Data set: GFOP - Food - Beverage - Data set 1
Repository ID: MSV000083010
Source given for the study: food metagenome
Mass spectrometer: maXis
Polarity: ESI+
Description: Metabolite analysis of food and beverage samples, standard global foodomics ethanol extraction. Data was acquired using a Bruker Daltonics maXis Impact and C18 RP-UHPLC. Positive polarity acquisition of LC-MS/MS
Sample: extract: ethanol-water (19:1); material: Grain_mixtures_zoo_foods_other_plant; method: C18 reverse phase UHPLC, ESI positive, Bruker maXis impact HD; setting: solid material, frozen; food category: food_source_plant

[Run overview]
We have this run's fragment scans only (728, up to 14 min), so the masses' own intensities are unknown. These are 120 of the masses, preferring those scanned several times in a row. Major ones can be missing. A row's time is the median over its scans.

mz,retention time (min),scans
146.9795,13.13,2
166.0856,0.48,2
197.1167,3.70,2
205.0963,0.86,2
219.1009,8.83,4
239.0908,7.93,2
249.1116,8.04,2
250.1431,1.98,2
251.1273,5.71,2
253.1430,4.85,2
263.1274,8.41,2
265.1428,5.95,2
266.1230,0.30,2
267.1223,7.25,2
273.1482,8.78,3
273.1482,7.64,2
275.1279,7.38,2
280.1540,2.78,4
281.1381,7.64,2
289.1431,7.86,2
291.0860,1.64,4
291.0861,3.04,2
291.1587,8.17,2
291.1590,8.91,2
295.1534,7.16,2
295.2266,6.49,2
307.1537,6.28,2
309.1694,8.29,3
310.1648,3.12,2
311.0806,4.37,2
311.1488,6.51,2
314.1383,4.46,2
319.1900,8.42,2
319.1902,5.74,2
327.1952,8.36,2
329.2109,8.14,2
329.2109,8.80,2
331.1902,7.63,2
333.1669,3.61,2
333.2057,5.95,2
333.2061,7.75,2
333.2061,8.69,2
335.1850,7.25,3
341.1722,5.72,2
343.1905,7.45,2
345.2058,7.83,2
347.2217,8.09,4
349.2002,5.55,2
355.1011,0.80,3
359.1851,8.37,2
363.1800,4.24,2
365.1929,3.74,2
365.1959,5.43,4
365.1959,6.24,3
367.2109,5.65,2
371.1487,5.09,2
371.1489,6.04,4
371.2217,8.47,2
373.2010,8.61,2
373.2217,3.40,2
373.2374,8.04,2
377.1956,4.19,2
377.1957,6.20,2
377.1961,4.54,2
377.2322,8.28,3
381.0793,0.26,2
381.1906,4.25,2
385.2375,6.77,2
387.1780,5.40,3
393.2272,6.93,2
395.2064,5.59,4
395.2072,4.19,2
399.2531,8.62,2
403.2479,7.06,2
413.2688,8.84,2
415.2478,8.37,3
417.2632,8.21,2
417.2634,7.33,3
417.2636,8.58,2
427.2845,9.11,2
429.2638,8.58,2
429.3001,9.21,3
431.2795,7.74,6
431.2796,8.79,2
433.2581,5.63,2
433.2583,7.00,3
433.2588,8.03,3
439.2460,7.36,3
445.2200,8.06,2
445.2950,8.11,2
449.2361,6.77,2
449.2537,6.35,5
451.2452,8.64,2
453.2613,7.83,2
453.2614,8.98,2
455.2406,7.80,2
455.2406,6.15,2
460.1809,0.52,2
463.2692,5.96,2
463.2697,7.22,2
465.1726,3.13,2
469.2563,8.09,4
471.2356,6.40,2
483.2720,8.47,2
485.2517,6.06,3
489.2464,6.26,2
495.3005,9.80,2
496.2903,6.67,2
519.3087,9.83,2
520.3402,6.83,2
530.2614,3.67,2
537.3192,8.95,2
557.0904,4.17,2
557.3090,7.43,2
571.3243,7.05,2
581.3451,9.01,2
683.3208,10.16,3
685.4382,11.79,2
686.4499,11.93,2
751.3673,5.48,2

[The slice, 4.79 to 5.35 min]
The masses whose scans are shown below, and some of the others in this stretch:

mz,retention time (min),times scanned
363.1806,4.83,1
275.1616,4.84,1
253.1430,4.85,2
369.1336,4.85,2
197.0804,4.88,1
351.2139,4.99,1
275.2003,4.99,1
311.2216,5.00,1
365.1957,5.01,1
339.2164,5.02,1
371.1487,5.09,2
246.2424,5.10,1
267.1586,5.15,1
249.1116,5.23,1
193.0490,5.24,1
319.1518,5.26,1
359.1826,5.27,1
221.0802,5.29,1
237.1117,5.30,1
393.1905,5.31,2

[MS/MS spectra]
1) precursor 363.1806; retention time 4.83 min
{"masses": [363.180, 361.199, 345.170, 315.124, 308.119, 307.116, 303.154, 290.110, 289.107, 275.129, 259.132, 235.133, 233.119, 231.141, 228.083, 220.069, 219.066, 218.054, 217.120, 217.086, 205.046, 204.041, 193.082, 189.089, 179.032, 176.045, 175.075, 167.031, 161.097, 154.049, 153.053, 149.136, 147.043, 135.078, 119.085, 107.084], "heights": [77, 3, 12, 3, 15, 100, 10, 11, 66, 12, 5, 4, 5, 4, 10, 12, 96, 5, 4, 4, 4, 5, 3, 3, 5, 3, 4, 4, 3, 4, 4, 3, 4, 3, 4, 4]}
Ion formula probably C20H27O6+. Confidence 0.83.
Fragment ions:
119.085 C9H11+
153.053 C8H9O3+
179.032 C9H7O4+
219.066 C12H11O4+
235.133 C14H19O3+
259.132 C16H19O3+
275.129 C16H19O4+
289.107 C16H17O5+
307.116 C16H19O6+
345.170 C20H25O5+
363.180 precursor

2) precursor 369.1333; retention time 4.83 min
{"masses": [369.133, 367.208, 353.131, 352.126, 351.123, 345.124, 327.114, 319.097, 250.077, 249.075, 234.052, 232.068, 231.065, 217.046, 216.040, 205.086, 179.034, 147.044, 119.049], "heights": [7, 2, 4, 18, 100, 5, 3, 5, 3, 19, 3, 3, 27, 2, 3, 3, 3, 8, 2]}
Likely formula C21H20O6 ([M+H]+, ion C21H21O6+). Confidence 0.93.
Fragment ions:
147.044 C9H7O2+
231.065 C13H11O4+
249.075 C13H13O5+
319.097 C20H15O4+
351.123 C21H19O5+
369.133 precursor

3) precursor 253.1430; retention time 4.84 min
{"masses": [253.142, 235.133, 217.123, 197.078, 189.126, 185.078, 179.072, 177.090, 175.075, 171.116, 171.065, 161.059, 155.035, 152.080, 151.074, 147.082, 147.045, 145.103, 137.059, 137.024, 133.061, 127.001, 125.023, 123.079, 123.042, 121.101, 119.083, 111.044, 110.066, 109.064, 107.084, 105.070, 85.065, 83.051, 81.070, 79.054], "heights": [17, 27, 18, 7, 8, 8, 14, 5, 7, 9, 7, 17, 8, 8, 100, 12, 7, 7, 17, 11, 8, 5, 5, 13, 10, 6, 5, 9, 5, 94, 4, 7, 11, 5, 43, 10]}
The ion is C14H21O4+. Confidence 1.00.
Fragment ions:
79.054 C6H7+
81.070 C6H9+
85.065 C5H9O+
105.070 C8H9+
107.084 C8H11+
109.064 C7H9O+
111.044 C6H7O2+
121.101 C9H13+
123.042 C7H7O2+
123.079 C8H11O+
125.023 C6H5O3+
127.001 C5H3O4+
137.059 C8H9O2+
151.074 C9H11O2+
155.035 C7H7O4+
171.065 C8H11O4+
171.116 C13H15+
175.075 C11H11O2+
177.090 C11H13O2+
189.126 C13H17O+
217.123 C14H17O2+
235.133 C14H19O3+
253.142 precursor

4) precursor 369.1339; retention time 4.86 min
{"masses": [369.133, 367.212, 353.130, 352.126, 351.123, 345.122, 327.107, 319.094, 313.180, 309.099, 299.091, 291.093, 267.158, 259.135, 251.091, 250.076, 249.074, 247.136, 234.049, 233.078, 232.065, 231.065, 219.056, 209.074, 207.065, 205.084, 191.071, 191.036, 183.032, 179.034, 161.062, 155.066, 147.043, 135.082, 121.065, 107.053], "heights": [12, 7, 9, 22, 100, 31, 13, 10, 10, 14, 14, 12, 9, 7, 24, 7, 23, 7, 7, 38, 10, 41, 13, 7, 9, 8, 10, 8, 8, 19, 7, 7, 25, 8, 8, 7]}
Likely formula C21H20O6 ([M+H]+, ion C21H21O6+). Confidence 0.86.
Fragment ions:
121.065 C8H9O+
147.043 C9H7O2+
179.034 C9H7O4+
205.084 C12H13O3+
207.065 C11H11O4+
231.065 C13H11O4+
233.078 C13H13O4+
249.074 C13H13O5+
251.091 C13H15O5+
299.091 C17H15O5+
319.094 C20H15O4+
351.123 C21H19O5+
369.133 precursor

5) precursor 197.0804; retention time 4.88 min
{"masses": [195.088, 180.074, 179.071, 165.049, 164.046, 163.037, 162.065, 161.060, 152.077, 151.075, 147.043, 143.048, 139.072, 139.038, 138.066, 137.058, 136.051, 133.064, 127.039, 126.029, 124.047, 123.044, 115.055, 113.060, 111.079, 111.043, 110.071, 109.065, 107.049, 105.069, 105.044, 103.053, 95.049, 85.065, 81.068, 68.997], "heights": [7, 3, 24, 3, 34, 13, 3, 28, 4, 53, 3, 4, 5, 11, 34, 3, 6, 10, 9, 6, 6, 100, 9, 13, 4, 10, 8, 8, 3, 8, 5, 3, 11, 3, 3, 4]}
Likely formula C10H12O4 ([M+H]+, ion C10H13O4+). Confidence 0.99.
Candidates for C10H12O4 [M+H]+, with the chance of each:
Phlorisobutyrophenone, CC(C)C(=O)c1c(O)cc(O)cc1O, p=0.18
1-(2,4,6-trihydroxyphenyl)butan-1-one, CCCC(=O)c1c(O)cc(O)cc1O, p=0.12
1-(2,4,6-trihydroxyphenyl)butan-2-one, CCC(=O)Cc1c(O)cc(O)cc1O, p=0.07
2',4',5'-Trihydroxybutyrophenone, CCCC(=O)c1cc(O)c(O)cc1O, p=0.06
1-(2,4-dihydroxy-6-methoxyphenyl)propan-1-one, CCC(=O)c1c(O)cc(O)cc1OC, p=0.05
not listed, p=0.52
Fragment ions:
95.049 C6H7O+
105.069 C8H9+
109.065 C7H9O+
111.043 C6H7O2+
111.079 C7H11O+
113.060 C6H9O2+
115.055 C9H7+
123.044 C7H7O2+
127.039 C6H7O3+
133.064 C9H9O+
139.038 C7H7O3+
143.048 C10H7O+
151.075 C9H11O2+
161.060 C10H9O2+
163.037 C9H7O3+
179.071 C10H11O3+

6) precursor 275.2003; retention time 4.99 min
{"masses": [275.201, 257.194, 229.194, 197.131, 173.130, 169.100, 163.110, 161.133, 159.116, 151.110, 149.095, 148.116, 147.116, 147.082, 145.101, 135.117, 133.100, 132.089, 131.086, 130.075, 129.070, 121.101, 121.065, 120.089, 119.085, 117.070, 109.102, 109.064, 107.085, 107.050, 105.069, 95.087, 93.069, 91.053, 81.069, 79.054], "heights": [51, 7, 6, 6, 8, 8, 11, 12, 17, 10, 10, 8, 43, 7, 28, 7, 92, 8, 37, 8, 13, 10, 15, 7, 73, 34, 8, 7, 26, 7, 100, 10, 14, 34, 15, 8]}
The ion is C18H27O2+. Confidence 1.00. Likely class: Fatty Acyls.
Fragment ions:
79.054 C6H7+
81.069 C6H9+
91.053 C7H7+
93.069 C7H9+
105.069 C8H9+
107.085 C8H11+
109.064 C7H9O+
109.102 C8H13+
117.070 C9H9+
119.085 C9H11+
121.065 C8H9O+
121.101 C9H13+
129.070 C10H9+
131.086 C10H11+
133.100 C10H13+
135.117 C10H15+
145.101 C11H13+
147.116 C11H15+
149.095 C10H13O+
151.110 C10H15O+
159.116 C12H15+
161.133 C12H17+
163.110 C11H15O+
197.131 C15H17+
229.194 C17H25+
275.201 precursor

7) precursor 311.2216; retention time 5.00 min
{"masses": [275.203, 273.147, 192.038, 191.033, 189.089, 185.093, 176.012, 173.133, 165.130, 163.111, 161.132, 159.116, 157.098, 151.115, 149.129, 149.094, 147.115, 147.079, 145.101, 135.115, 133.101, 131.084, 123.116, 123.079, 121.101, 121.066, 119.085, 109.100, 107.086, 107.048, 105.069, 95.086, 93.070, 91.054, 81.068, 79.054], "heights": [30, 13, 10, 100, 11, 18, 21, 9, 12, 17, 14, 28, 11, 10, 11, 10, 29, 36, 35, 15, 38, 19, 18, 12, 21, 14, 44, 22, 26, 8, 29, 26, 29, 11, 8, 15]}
The ion is C18H31O4+. Confidence 0.98.
Fragment ions:
79.054 C6H7+
81.068 C6H9+
91.054 C7H7+
93.070 C7H9+
95.086 C7H11+
105.069 C8H9+
107.048 C7H7O+
107.086 C8H11+
109.100 C8H13+
119.085 C9H11+
121.101 C9H13+
123.079 C8H11O+
123.116 C9H15+
131.084 C10H11+
133.101 C10H13+
135.115 C10H15+
145.101 C11H13+
147.079 C10H11O+
147.115 C11H15+
149.094 C10H13O+
159.116 C12H15+
161.132 C12H17+
163.111 C11H15O+

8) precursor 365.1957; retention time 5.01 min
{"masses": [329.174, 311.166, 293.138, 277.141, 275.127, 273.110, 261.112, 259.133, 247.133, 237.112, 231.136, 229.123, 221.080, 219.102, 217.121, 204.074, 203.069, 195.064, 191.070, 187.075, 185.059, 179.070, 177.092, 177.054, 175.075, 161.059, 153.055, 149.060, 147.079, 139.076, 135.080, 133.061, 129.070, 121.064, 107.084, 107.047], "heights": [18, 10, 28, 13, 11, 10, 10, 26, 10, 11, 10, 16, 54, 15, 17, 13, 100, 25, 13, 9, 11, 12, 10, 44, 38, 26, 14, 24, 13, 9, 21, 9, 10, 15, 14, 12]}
Likely formula C20H28O6 ([M+H]+, ion C20H29O6+). Confidence 0.75.
Fragment ions:
107.047 C7H7O+
107.084 C8H11+
121.064 C8H9O+
129.070 C10H9+
135.080 C9H11O+
139.076 C8H11O2+
147.079 C10H11O+
149.060 C9H9O2+
153.055 C8H9O3+
161.059 C10H9O2+
175.075 C11H11O2+
177.054 C10H9O3+
179.070 C10H11O3+
185.059 C12H9O2+
187.075 C12H11O2+
191.070 C11H11O3+
195.064 C10H11O4+
203.069 C12H11O3+
217.121 C14H17O2+
219.102 C13H15O3+
221.080 C12H13O4+
229.123 C15H17O2+
231.136 C15H19O2+
237.112 C13H17O4+
247.133 C15H19O3+
259.133 C16H19O3+
261.112 C15H17O4+
275.127 C16H19O4+
277.141 C16H21O4+
293.138 C16H21O5+
329.174 C20H25O4+

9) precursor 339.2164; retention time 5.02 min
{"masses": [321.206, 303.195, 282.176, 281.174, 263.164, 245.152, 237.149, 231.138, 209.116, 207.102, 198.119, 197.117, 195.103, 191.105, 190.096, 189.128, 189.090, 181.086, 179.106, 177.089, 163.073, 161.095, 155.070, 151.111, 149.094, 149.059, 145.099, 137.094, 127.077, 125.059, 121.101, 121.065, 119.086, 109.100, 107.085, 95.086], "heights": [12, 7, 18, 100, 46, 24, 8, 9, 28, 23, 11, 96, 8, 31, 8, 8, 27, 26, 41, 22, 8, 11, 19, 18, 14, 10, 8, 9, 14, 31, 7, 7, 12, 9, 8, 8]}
The ion is C19H31O5+. Confidence 0.98.
Fragment ions:
95.086 C7H11+
107.085 C8H11+
109.100 C8H13+
121.065 C8H9O+
121.101 C9H13+
125.059 C7H9O2+
137.094 C9H13O+
145.099 C11H13+
149.059 C9H9O2+
151.111 C10H15O+
155.070 C8H11O3+
161.095 C11H13O+
177.089 C11H13O2+
179.106 C11H15O2+
181.086 C10H13O3+
189.128 C13H17O+
191.105 C12H15O2+
197.117 C11H17O3+
207.102 C12H15O3+
209.116 C12H17O3+
237.149 C14H21O3+
245.152 C16H21O2+
263.164 C16H23O3+
281.174 C16H25O4+
303.195 C19H27O3+
321.206 C19H29O4+

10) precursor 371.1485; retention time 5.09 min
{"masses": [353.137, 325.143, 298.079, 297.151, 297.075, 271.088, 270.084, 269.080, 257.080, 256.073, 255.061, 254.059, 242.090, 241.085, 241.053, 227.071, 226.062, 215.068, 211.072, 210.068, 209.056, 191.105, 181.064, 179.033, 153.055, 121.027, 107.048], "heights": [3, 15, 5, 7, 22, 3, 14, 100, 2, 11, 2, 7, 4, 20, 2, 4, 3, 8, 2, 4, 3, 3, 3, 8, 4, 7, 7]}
Ion formula probably C21H23O6+. Confidence 0.51.
Fragment ions:
107.048 C7H7O+
121.027 C7H5O2+
179.033 C9H7O4+
215.068 C13H11O3+
227.071 C14H11O3+
241.085 C15H13O3+
269.080 C16H13O4+
297.075 C17H13O5+
325.143 C20H21O4+

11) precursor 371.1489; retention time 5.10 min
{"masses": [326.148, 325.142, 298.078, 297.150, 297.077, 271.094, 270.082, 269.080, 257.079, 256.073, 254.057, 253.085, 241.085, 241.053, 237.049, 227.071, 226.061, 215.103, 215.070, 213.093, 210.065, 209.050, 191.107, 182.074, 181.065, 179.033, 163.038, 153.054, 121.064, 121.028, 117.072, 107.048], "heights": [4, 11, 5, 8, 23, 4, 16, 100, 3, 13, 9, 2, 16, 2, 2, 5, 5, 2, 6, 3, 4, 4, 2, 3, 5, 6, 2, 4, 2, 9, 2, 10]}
Ion formula probably C21H23O6+. Confidence 0.51.
Fragment ions:
107.048 C7H7O+
121.028 C7H5O2+
153.054 C8H9O3+
179.033 C9H7O4+
181.065 C13H9O+
215.070 C13H11O3+
227.071 C14H11O3+
241.085 C15H13O3+
269.080 C16H13O4+
297.077 C17H13O5+
325.142 C20H21O4+

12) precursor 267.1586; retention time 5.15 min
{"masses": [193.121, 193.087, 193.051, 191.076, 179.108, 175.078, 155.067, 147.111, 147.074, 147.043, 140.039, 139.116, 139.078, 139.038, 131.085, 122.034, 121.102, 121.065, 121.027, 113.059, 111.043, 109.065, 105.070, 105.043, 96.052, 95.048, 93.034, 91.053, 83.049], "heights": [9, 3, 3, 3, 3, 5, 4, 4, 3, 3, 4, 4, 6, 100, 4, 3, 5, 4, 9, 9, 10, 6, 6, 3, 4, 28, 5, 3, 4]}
Likely formula C15H22O4 ([M+H]+, ion C15H23O4+). Confidence 0.91.
Fragment ions:
93.034 C6H5O+
95.048 C6H7O+
105.070 C8H9+
109.065 C7H9O+
111.043 C6H7O2+
113.059 C6H9O2+
121.027 C7H5O2+
121.102 C9H13+
139.038 C7H7O3+
193.121 C12H17O2+

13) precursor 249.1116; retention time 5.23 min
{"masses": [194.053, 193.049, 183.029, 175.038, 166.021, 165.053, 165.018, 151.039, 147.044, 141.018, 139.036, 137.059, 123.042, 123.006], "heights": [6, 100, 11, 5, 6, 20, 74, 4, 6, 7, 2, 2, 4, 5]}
Level 3: related to the [M+H]+ ion of Peucenin, CC(C)=CCc1c(O)cc2oc(C)cc(=O)c2c1O, with -C (-12.0000 Da). (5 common, 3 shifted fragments) So [M+H]+ of C14H16O4. The scaffold is a hypothesis.
Fragment ions:
141.018 C6H5O4+
151.039 C8H7O3+
165.018 C8H5O4+
165.053 C9H9O3+
175.038 C10H7O3+
193.049 C10H9O4+

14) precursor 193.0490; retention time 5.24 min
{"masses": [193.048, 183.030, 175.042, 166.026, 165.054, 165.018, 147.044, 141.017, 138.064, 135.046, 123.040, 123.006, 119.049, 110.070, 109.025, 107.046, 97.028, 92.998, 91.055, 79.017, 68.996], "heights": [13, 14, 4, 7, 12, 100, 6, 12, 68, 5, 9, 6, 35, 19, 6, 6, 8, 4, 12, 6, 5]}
The ion is C10H9O4+. Confidence 0.95.
Fragment ions:
68.996 C3HO2+
79.017 C5H3O+
91.055 C7H7+
97.028 C5H5O2+
119.049 C8H7O+
141.017 C6H5O4+
147.044 C9H7O2+
165.018 C8H5O4+
165.054 C9H9O3+
193.048 precursor

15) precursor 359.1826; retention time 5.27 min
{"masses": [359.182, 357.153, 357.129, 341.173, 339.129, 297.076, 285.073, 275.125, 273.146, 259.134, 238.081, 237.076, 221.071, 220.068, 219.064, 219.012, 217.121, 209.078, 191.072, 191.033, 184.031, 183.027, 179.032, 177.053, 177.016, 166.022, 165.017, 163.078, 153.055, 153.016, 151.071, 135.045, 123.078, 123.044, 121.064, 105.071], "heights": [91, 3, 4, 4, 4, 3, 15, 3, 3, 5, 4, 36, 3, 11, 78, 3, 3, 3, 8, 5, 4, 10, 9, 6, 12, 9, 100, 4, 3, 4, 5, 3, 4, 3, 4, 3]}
No confident match or formula.

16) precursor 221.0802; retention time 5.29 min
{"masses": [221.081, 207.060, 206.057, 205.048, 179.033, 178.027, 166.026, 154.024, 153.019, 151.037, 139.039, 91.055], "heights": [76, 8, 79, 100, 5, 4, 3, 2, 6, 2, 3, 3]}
The ion is C12H13O4+. Confidence 1.00. Likely class: Benzopyrans.
Fragment ions:
153.019 C7H5O4+
179.033 C9H7O4+
205.048 C11H9O4+
221.081 precursor

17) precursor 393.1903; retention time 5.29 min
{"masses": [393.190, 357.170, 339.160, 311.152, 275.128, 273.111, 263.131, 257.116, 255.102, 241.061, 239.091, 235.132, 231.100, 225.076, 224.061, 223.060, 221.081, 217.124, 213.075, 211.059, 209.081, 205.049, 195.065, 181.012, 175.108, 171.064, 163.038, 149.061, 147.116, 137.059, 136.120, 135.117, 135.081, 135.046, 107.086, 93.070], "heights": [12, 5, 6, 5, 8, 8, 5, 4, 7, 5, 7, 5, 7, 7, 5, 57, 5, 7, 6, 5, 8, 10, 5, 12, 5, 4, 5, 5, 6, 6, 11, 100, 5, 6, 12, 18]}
Ion formula probably C21H29O7+. Confidence 0.76.
Fragment ions:
93.070 C7H9+
107.086 C8H11+
135.117 C10H15+
137.059 C8H9O2+
147.116 C11H15+
163.038 C9H7O3+
171.064 C8H11O4+
181.012 C8H5O5+
195.065 C10H11O4+
205.049 C11H9O4+
209.081 C11H13O4+
211.059 C10H11O5+
213.075 C10H13O5+
221.081 C12H13O4+
223.060 C11H11O5+
225.076 C11H13O5+
231.100 C14H15O3+
235.132 C14H19O3+
239.091 C12H15O5+
257.116 C16H17O3+
273.111 C16H17O4+
275.128 C16H19O4+
339.160 C21H23O4+
357.170 C21H25O5+
393.190 precursor

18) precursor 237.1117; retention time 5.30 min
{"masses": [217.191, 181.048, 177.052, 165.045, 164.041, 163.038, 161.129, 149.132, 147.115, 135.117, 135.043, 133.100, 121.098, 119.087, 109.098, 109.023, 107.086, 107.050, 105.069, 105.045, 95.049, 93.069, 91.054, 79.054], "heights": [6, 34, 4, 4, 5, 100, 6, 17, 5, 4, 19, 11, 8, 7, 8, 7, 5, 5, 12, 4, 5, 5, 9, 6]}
Likely formula C13H16O4 ([M+H]+, ion C13H17O4+). Confidence 0.86.
Fragment ions:
79.054 C6H7+
91.054 C7H7+
93.069 C7H9+
95.049 C6H7O+
105.069 C8H9+
107.086 C8H11+
133.100 C10H13+
135.043 C8H7O2+
147.115 C11H15+
149.132 C11H17+
163.038 C9H7O3+
181.048 C9H9O4+

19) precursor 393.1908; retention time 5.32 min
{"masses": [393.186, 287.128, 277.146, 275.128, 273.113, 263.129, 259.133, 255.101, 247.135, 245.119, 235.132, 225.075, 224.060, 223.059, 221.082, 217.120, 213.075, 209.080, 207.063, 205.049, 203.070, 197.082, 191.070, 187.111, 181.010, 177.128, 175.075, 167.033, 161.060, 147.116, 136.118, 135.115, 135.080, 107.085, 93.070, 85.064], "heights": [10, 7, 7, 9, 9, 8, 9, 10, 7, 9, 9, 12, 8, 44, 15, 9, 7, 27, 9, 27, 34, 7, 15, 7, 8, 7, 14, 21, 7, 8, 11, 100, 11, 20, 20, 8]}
Ion formula probably C21H29O7+. A better scan would help confirm this. Confidence 0.75.
Fragment ions:
85.064 C5H9O+
93.070 C7H9+
107.085 C8H11+
135.080 C9H11O+
135.115 C10H15+
147.116 C11H15+
161.060 C10H9O2+
167.033 C8H7O4+
175.075 C11H11O2+
177.128 C12H17O+
187.111 C13H15O+
191.070 C11H11O3+
203.070 C12H11O3+
205.049 C11H9O4+
207.063 C11H11O4+
209.080 C11H13O4+
213.075 C10H13O5+
217.120 C14H17O2+
221.082 C12H13O4+
223.059 C11H11O5+
225.075 C11H13O5+
235.132 C14H19O3+
259.133 C16H19O3+
263.129 C15H19O4+
273.113 C16H17O4+
275.128 C16H19O4+
287.128 C17H19O4+
393.186 precursor

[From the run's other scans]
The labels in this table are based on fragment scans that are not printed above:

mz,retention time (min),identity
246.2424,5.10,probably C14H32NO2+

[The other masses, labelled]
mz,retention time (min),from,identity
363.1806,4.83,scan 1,tentatively C20H27O6+
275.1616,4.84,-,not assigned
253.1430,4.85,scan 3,C14H21O4+
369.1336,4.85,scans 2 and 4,probably C21H20O6 [M+H]+
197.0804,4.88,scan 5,probably C10H12O4 [M+H]+
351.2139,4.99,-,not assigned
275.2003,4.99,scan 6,C18H27O2+
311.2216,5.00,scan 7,C18H31O4+
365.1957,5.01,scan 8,probably C20H28O6 [M+H]+
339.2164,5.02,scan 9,C19H31O5+
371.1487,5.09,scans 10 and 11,tentatively C21H23O6+
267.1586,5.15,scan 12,probably C15H22O4 [M+H]+
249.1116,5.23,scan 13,probably C14H16O4 [M+H]+
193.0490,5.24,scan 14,C10H9O4+
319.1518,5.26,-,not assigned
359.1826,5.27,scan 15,not assigned
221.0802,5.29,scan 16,C12H13O4+
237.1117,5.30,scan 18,probably C13H16O4 [M+H]+
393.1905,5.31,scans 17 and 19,tentatively C21H29O7+